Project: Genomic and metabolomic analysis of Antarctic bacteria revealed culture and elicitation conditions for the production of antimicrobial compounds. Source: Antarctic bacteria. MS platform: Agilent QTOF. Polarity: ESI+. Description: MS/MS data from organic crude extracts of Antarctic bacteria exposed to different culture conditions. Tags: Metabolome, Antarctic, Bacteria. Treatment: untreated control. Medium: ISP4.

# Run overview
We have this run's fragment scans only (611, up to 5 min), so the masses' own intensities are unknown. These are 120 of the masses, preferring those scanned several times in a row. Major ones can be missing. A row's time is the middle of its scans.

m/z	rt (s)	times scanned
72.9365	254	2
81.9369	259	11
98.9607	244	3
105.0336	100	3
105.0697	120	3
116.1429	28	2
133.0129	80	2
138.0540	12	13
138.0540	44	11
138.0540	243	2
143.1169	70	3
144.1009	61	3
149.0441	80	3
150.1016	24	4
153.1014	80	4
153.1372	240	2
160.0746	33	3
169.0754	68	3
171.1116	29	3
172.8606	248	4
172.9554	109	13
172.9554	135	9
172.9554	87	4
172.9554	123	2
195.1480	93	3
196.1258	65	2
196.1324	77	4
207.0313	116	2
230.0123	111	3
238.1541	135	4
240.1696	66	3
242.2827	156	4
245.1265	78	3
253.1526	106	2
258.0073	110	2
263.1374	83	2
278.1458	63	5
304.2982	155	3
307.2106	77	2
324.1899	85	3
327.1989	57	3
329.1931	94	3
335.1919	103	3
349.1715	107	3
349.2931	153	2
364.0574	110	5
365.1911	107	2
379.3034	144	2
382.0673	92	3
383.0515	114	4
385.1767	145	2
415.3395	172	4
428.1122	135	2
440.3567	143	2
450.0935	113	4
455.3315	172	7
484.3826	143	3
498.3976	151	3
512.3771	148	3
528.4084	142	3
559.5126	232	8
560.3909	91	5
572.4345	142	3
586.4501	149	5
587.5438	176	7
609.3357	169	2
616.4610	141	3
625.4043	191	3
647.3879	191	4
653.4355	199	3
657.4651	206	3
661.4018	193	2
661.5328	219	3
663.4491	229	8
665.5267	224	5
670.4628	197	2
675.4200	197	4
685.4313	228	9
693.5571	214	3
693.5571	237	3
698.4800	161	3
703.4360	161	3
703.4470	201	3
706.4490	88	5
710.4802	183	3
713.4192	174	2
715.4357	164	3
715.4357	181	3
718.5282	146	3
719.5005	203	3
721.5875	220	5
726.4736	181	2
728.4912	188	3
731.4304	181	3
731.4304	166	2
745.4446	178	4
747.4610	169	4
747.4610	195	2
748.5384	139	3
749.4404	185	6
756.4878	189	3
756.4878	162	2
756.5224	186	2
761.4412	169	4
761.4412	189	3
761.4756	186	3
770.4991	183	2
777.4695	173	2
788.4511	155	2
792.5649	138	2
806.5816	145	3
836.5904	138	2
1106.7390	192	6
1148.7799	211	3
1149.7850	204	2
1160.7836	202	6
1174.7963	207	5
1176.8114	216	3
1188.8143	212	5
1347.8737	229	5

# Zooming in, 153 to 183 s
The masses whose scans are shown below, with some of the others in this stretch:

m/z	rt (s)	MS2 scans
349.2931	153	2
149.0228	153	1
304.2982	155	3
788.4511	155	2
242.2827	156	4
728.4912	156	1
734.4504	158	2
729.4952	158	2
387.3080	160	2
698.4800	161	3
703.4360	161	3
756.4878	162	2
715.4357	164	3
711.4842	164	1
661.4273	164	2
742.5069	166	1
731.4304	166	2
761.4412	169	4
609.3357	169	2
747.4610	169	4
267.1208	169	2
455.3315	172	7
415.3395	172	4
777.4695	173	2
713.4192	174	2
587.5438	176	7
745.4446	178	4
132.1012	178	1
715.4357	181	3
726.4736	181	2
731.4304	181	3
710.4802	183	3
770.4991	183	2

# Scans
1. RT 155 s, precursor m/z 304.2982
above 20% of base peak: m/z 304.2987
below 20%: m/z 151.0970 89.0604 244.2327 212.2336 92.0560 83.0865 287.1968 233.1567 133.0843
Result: Ion formula probably C21H38N+.

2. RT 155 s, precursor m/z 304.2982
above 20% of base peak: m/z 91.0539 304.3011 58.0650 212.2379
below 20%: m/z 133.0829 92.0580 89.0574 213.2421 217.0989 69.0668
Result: Benzododecinium, CCCCCCCCCCCC[N+](C)(C)Cc1ccccc1 or a close isomer (C21H38N, [M]+). Estimated probability 0.93.
Fragment ions: 304.3011 precursor; 212.2379 C14H30N+ (C7H8 lost); 91.0539 C7H7+; 58.0650 C3H8N+

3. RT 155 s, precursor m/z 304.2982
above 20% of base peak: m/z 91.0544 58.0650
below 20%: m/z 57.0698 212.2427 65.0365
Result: Benzododecinium, CCCCCCCCCCCC[N+](C)(C)Cc1ccccc1 or a close isomer (C21H38N, [M]+). Estimated probability 0.95.
Fragment ions: 91.0544 C7H7+; 58.0650 C3H8N+; 57.0698 C4H9+

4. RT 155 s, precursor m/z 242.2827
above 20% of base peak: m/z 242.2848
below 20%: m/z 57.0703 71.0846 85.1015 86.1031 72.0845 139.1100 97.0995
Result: Ion formula C16H36N+; adduct and structure open. Estimated probability 1.00.
Fragment ions: 242.2848 precursor; 97.0995 C7H13+; 85.1015 C6H13+ (C10H23N lost); 71.0846 C5H11+ (C11H25N lost); 57.0703 C4H9+ (C12H27N lost)

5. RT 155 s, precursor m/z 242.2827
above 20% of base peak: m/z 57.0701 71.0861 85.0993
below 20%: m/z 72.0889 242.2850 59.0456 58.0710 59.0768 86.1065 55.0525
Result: Ion formula C16H36N+; adduct and structure open. Estimated probability 1.00.
Fragment ions: 242.2850 precursor; 85.0993 C6H13+ (C10H23N lost); 71.0861 C5H11+ (C11H25N lost); 57.0701 C4H9+ (C12H27N lost); 55.0525 C4H7+

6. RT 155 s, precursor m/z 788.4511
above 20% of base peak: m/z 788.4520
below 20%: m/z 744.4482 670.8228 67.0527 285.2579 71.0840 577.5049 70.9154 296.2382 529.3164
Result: Small ions: 71.0840 C5H11+.

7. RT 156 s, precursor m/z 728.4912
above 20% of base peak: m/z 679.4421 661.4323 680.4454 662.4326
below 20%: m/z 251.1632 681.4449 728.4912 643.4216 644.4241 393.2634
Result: Tentative formulas, best first: C39H70NO11+ 0.26.

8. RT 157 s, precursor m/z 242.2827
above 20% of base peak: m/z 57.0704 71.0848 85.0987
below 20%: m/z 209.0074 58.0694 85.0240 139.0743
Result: Ion formula C16H36N+; adduct and structure open. Estimated probability 1.00.
Fragment ions: 71.0848 C5H11+ (C11H25N lost); 57.0704 C4H9+ (C12H27N lost)

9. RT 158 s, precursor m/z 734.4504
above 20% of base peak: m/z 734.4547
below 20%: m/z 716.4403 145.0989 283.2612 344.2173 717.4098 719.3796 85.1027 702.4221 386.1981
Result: Mass differences fit H2O to 716.4403, CH4O to 702.4221.

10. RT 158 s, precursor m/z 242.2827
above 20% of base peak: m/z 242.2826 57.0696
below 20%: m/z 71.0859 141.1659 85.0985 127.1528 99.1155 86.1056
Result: Ion formula C16H36N+; adduct and structure open. Estimated probability 1.00.
Fragment ions: 242.2826 precursor; 99.1155 C7H15+ (C9H21N lost); 71.0859 C5H11+ (C11H25N lost); 57.0696 C4H9+ (C12H27N lost)

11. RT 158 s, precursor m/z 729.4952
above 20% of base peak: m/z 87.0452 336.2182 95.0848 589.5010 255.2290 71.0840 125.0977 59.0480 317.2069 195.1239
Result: Small ions: 87.0452 C4H7O2+, 71.0840 C5H11+, 59.0480 C3H7O+.

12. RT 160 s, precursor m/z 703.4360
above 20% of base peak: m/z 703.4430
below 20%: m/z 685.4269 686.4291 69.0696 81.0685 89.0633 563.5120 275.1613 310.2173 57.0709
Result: Mass differences fit H2O to 685.4269. Small ions: 69.0696 C5H9+, 57.0709 C4H9+.

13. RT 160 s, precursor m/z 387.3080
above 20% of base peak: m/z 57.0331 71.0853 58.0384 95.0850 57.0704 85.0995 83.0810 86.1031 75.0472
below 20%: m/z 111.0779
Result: Ion formula probably C22H43O5+.
Fragment ions: 95.0850 C7H11+; 85.0995 C6H13+; 71.0853 C5H11+; 57.0704 C4H9+; 57.0331 C3H5O+

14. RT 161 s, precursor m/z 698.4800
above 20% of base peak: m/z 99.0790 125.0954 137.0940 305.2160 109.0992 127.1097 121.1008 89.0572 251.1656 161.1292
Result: Ion formula probably C38H68NO10+. Estimated probability 0.57.
Fragment ions: 127.1097 C8H15O+; 125.0954 C8H13O+; 121.1008 C9H13+; 109.0992 C8H13+; 99.0790 C6H11O+

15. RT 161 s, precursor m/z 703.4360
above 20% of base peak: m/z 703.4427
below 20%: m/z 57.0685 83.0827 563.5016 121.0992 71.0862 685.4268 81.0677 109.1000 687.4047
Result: Mass differences fit H2O to 685.4268. Small ions: 71.0862 C5H11+, 57.0685 C4H9+.

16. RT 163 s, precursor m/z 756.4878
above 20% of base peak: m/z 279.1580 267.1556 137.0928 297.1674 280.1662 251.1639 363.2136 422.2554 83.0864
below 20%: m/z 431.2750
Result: Ion formula probably C40H70NO12+. Estimated probability 0.57.
Fragment ions: 431.2750 C26H39O5+; 422.2554 C23H36NO6+; 363.2136 C21H31O5+; 297.1674 C16H25O5+; 279.1580 C16H23O4+; 267.1556 C15H23O4+; 251.1639 C15H23O3+; 83.0864 C6H11+

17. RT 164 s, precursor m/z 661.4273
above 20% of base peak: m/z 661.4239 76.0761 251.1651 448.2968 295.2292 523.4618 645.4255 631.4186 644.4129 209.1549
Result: Mass differences fit CH2O to 631.4186. Small ions: 76.0761 C3H10NO+.

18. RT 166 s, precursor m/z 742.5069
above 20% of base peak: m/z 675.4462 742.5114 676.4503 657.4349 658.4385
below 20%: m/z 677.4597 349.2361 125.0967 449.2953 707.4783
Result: [M+NH4]+ of C40H68O11; best candidate, uncertain: Nigericin, COC1CC(CC2CCC(C)C(C(C)C(=O)O)O2)OC2(OC(C)(C3CCC(C)(C4OC(C5OC(O)(CO)C(C)CC5C)CC4C)O3)CC2C)C1C. Estimated probability 0.53.
Fragment ions: 742.5114 precursor; 677.4597 C39H65O9+; 675.4462 C39H63O9+; 657.4349 C39H61O8+; 349.2361 C21H33O4+; 125.0967 C8H13O+
Chance of each structure for C40H68O11 [M+NH4]+: 0.53 Nigericin, COC1CC(CC2CCC(C)C(C(C)C(=O)O)O2)OC2(OC(C)(C3CCC(C)(C4OC(C5OC(O)(CO)C(C)CC5C)CC4C)O3)CC2C)C1C; 0.18 Abierixin, COC1CC(CC(O)CCC(C)C=C(C)C(=O)O)OC2(OC(C)(C3CCC(C)(C4OC(C5OC(O)(CO)C(C)CC5C)CC4C)O3)CC2C)C1C; 0.29 not listed

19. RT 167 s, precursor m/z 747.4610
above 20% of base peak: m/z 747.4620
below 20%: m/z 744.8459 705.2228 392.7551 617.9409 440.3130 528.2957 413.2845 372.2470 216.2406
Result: Elutes with scan 18, and together they fit one molecule, C40H68O11, as [M+NH4]+ there and [M+Na]+ here. So this ion is probably C40H68NaO11+.

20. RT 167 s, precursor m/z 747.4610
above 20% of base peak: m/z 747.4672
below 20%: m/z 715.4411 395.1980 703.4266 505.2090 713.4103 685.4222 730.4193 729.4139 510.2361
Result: Comes out with scan 18, and together they fit one molecule, C40H68O11, as [M+NH4]+ there and [M+Na]+ here. The ion is then C40H68NaO11+.

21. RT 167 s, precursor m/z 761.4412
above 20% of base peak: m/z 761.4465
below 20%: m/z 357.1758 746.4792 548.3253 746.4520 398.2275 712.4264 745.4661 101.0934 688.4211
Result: Unassigned.

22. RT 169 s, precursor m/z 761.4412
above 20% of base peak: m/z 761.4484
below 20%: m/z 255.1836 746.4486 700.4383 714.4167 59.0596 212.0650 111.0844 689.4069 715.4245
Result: Small ions: 59.0596 C2H7N2+.

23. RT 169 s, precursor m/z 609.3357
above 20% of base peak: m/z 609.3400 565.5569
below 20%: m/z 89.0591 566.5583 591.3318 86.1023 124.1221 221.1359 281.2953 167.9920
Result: Small ions: 89.0591 C4H9O2+. Possible markers: 89.0591 (polyethylene glycol unit).

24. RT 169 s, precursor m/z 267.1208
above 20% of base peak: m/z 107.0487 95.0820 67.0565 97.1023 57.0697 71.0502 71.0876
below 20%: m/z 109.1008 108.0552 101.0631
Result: Ion formula C14H19O5+; adduct and structure open. Estimated probability 0.99.
Fragment ions: 109.1008 C8H13+ (C6H6O5 lost); 107.0487 C7H7O+ (C7H12O4 lost); 97.1023 C7H13+ (C7H6O5 lost); 71.0502 C4H7O+ (C10H12O4 lost); 57.0697 C4H9+

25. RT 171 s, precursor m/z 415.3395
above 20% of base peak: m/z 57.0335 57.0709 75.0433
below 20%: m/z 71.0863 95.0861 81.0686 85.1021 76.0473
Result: C24H47O5+; most likely C24H46O5 as [M+H]+. No structure assigned. Estimated probability 0.96. Class: Glycerolipids.
Fragment ions: 95.0861 C7H11+; 85.1021 C6H13+; 81.0686 C6H9+; 75.0433 C3H7O2+; 71.0863 C5H11+; 57.0709 C4H9+; 57.0335 C3H5O+

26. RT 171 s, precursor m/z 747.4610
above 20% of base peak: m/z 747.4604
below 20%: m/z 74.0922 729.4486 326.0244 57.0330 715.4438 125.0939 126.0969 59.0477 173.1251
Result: Elutes with scan 18, and together they fit one molecule, C40H68O11, as [M+NH4]+ there and [M+Na]+ here. So this ion is probably C40H68NaO11+.
Fragment ions: 747.4604 precursor; 729.4486 C40H66NaO10+ (H2O lost); 715.4438 C39H64NaO10+ (CH4O lost); 125.0939 C6H14NaO+; 59.0477 C3H7O+; 57.0330 C3H5O+

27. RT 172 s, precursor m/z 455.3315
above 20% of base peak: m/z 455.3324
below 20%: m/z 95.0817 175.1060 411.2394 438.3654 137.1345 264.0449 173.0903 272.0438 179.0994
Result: Ion formula probably C24H48NaO6+. A better scan would help confirm this.

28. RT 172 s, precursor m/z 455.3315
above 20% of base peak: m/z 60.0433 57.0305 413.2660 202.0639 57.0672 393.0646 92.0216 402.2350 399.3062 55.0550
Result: Ion formula probably C24H48NaO6+. A better scan would help confirm this. Much of the strong signal is not assigned to this ion.

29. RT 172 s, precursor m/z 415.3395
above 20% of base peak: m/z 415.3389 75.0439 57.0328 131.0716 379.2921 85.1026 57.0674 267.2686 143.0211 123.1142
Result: Ion formula C24H47O5+; adduct and structure open. A better scan would help confirm this.

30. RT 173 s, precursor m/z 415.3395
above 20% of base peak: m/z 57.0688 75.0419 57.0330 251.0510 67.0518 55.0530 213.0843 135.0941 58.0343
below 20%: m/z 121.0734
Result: Ion formula C24H47O5+; adduct and structure open. A better scan would help confirm this. Much of the strong signal is not assigned to this ion.

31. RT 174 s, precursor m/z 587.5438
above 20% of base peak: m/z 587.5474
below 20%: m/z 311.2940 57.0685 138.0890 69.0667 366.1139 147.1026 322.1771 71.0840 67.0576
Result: Ion formula probably C36H72N2NaO2+. This ion alone may not settle the call.

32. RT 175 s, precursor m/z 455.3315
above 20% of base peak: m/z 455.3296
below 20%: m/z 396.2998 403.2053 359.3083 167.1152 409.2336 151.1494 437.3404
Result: Ion formula probably C24H48NaO6+. A better scan would help confirm this.

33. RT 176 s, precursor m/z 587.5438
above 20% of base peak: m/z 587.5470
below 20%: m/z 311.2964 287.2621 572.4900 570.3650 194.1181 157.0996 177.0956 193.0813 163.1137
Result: Ion formula probably C36H72N2NaO2+. This ion alone may not settle the call.

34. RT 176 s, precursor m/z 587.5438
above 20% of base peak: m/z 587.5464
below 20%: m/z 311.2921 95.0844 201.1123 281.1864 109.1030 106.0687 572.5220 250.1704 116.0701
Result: Ion formula probably C36H72N2NaO2+. This ion alone may not settle the call. Estimated probability 0.62.
Fragment ions: 587.5464 precursor; 311.2921 C20H39O2+; 116.0701 C5H10NO2+

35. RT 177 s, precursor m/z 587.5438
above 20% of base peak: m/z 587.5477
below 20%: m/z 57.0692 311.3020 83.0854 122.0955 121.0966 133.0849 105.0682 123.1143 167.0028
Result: [M+Na]+ of C36H72N2O2; a weak lead is N-[2-(hexadecanoylamino)ethyl]octadecanamide, CCCCCCCCCCCCCCCCCC(=O)NCCNC(=O)CCCCCCCCCCCCCCC or something close to it. This ion alone may not settle the call. Estimated probability 0.61.
Fragment ions: 587.5477 precursor; 311.3020 C19H39N2O+; 122.0955 C8H12N+; 121.0966 C4H13N2O2+; 83.0854 C6H11+; 57.0692 C4H9+

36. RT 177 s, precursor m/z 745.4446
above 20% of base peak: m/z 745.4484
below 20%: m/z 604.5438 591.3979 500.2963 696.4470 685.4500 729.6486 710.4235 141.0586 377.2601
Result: Unassigned.

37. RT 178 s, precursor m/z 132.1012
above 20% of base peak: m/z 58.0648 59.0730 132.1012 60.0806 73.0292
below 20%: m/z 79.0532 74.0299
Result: Ion formula C6H14NO2+; adduct and structure open. Estimated probability 1.00.
Fragment ions: 132.1012 precursor; 79.0532 C6H7+ (2 H2O + NH3 lost); 73.0292 C3H5O2+ (C3H9N lost); 60.0806 C3H10N+ (C3H4O2 lost); 58.0648 C3H8N+ (C3H6O2 lost)
Chance of each structure for C6H13NO2 [M+H]+: 0.45 Beta-alanine betaine, C[N+](C)(C)CCC(=O)[O-]; 0.55 not listed

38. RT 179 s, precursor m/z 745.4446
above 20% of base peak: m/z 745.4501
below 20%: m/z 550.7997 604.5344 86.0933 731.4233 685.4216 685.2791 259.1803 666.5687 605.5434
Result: Mass differences fit C2H4O2 to 685.4216.

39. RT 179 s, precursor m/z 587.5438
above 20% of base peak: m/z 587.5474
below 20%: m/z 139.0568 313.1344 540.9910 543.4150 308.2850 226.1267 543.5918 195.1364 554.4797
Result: Ion formula probably C36H72N2NaO2+. This ion alone may not settle the call.

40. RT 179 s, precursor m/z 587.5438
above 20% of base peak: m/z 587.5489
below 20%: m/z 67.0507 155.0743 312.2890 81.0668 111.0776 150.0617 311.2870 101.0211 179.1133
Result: Ion formula probably C36H72N2NaO2+. This ion alone may not settle the call.

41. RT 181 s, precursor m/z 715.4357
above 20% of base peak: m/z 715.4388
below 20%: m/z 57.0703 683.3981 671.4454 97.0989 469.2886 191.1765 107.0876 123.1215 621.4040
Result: Mass differences fit CO2 to 671.4454. Small ions: 57.0703 C4H9+.

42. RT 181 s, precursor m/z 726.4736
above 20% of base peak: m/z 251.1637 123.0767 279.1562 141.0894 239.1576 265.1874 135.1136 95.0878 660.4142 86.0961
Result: Small ions: 86.0961 C5H12N+. Possible markers: 86.0961 (leucine or isoleucine immonium).

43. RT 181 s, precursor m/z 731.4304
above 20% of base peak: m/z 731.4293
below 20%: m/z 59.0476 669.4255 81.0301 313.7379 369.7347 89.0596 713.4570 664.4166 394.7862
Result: Small ions: 89.0596 C4H9O2+, 59.0476 C3H7O+. Possible markers: 89.0596 (polyethylene glycol unit).

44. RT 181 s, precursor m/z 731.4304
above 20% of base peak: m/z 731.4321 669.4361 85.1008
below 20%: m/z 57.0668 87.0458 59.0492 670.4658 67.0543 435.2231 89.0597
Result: Small ions: 89.0597 C4H9O2+, 85.1008 C6H13+, 67.0543 C5H7+, 59.0492 C3H7O+. Possible markers: 89.0597 (polyethylene glycol unit).

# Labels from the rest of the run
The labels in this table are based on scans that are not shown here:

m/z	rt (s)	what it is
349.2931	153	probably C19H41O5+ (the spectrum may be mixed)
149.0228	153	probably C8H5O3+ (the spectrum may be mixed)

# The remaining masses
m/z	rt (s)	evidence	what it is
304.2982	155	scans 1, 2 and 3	Benzododecinium or an isomer, C21H38N [M]+, usually a lab contaminant
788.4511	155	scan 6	unknown
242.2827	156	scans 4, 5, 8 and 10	C16H36N+
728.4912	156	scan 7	unknown
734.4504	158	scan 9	unknown
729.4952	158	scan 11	unknown
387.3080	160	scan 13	tentatively C22H43O5+
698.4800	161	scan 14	tentatively C38H68NO10+
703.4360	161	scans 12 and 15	unknown
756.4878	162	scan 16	tentatively C40H70NO12+
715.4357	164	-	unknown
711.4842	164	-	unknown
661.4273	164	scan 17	unknown
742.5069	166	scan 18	tentatively Nigericin, C40H68O11 [M+NH4]+
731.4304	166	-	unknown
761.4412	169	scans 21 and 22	unknown
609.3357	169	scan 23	unknown
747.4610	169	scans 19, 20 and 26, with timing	probably [M+Na]+ of the molecule that gives 742.5069 (tentatively Nigericin)
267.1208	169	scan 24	C14H19O5+
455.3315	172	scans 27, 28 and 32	tentatively C24H48NaO6+
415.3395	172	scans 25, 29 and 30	probably C24H46O5 [M+H]+
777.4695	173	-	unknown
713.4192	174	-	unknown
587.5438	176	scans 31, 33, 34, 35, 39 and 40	tentatively N-[2-(hexadecanoylamino)ethyl]octadecanamide or an isomer, C36H72N2O2 [M+Na]+, usually a lab contaminant
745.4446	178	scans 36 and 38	unknown
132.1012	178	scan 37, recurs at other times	C6H14NO2+ (perhaps background, or a peak's tail)
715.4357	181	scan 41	unknown
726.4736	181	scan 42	unknown
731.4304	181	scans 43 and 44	unknown
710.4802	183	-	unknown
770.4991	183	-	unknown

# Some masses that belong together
- At 166 s, 2 masses probably come from one molecule, tentatively Nigericin (C40H68O11): 742.5069 [M+NH4]+ and 747.4610 [M+Na]+.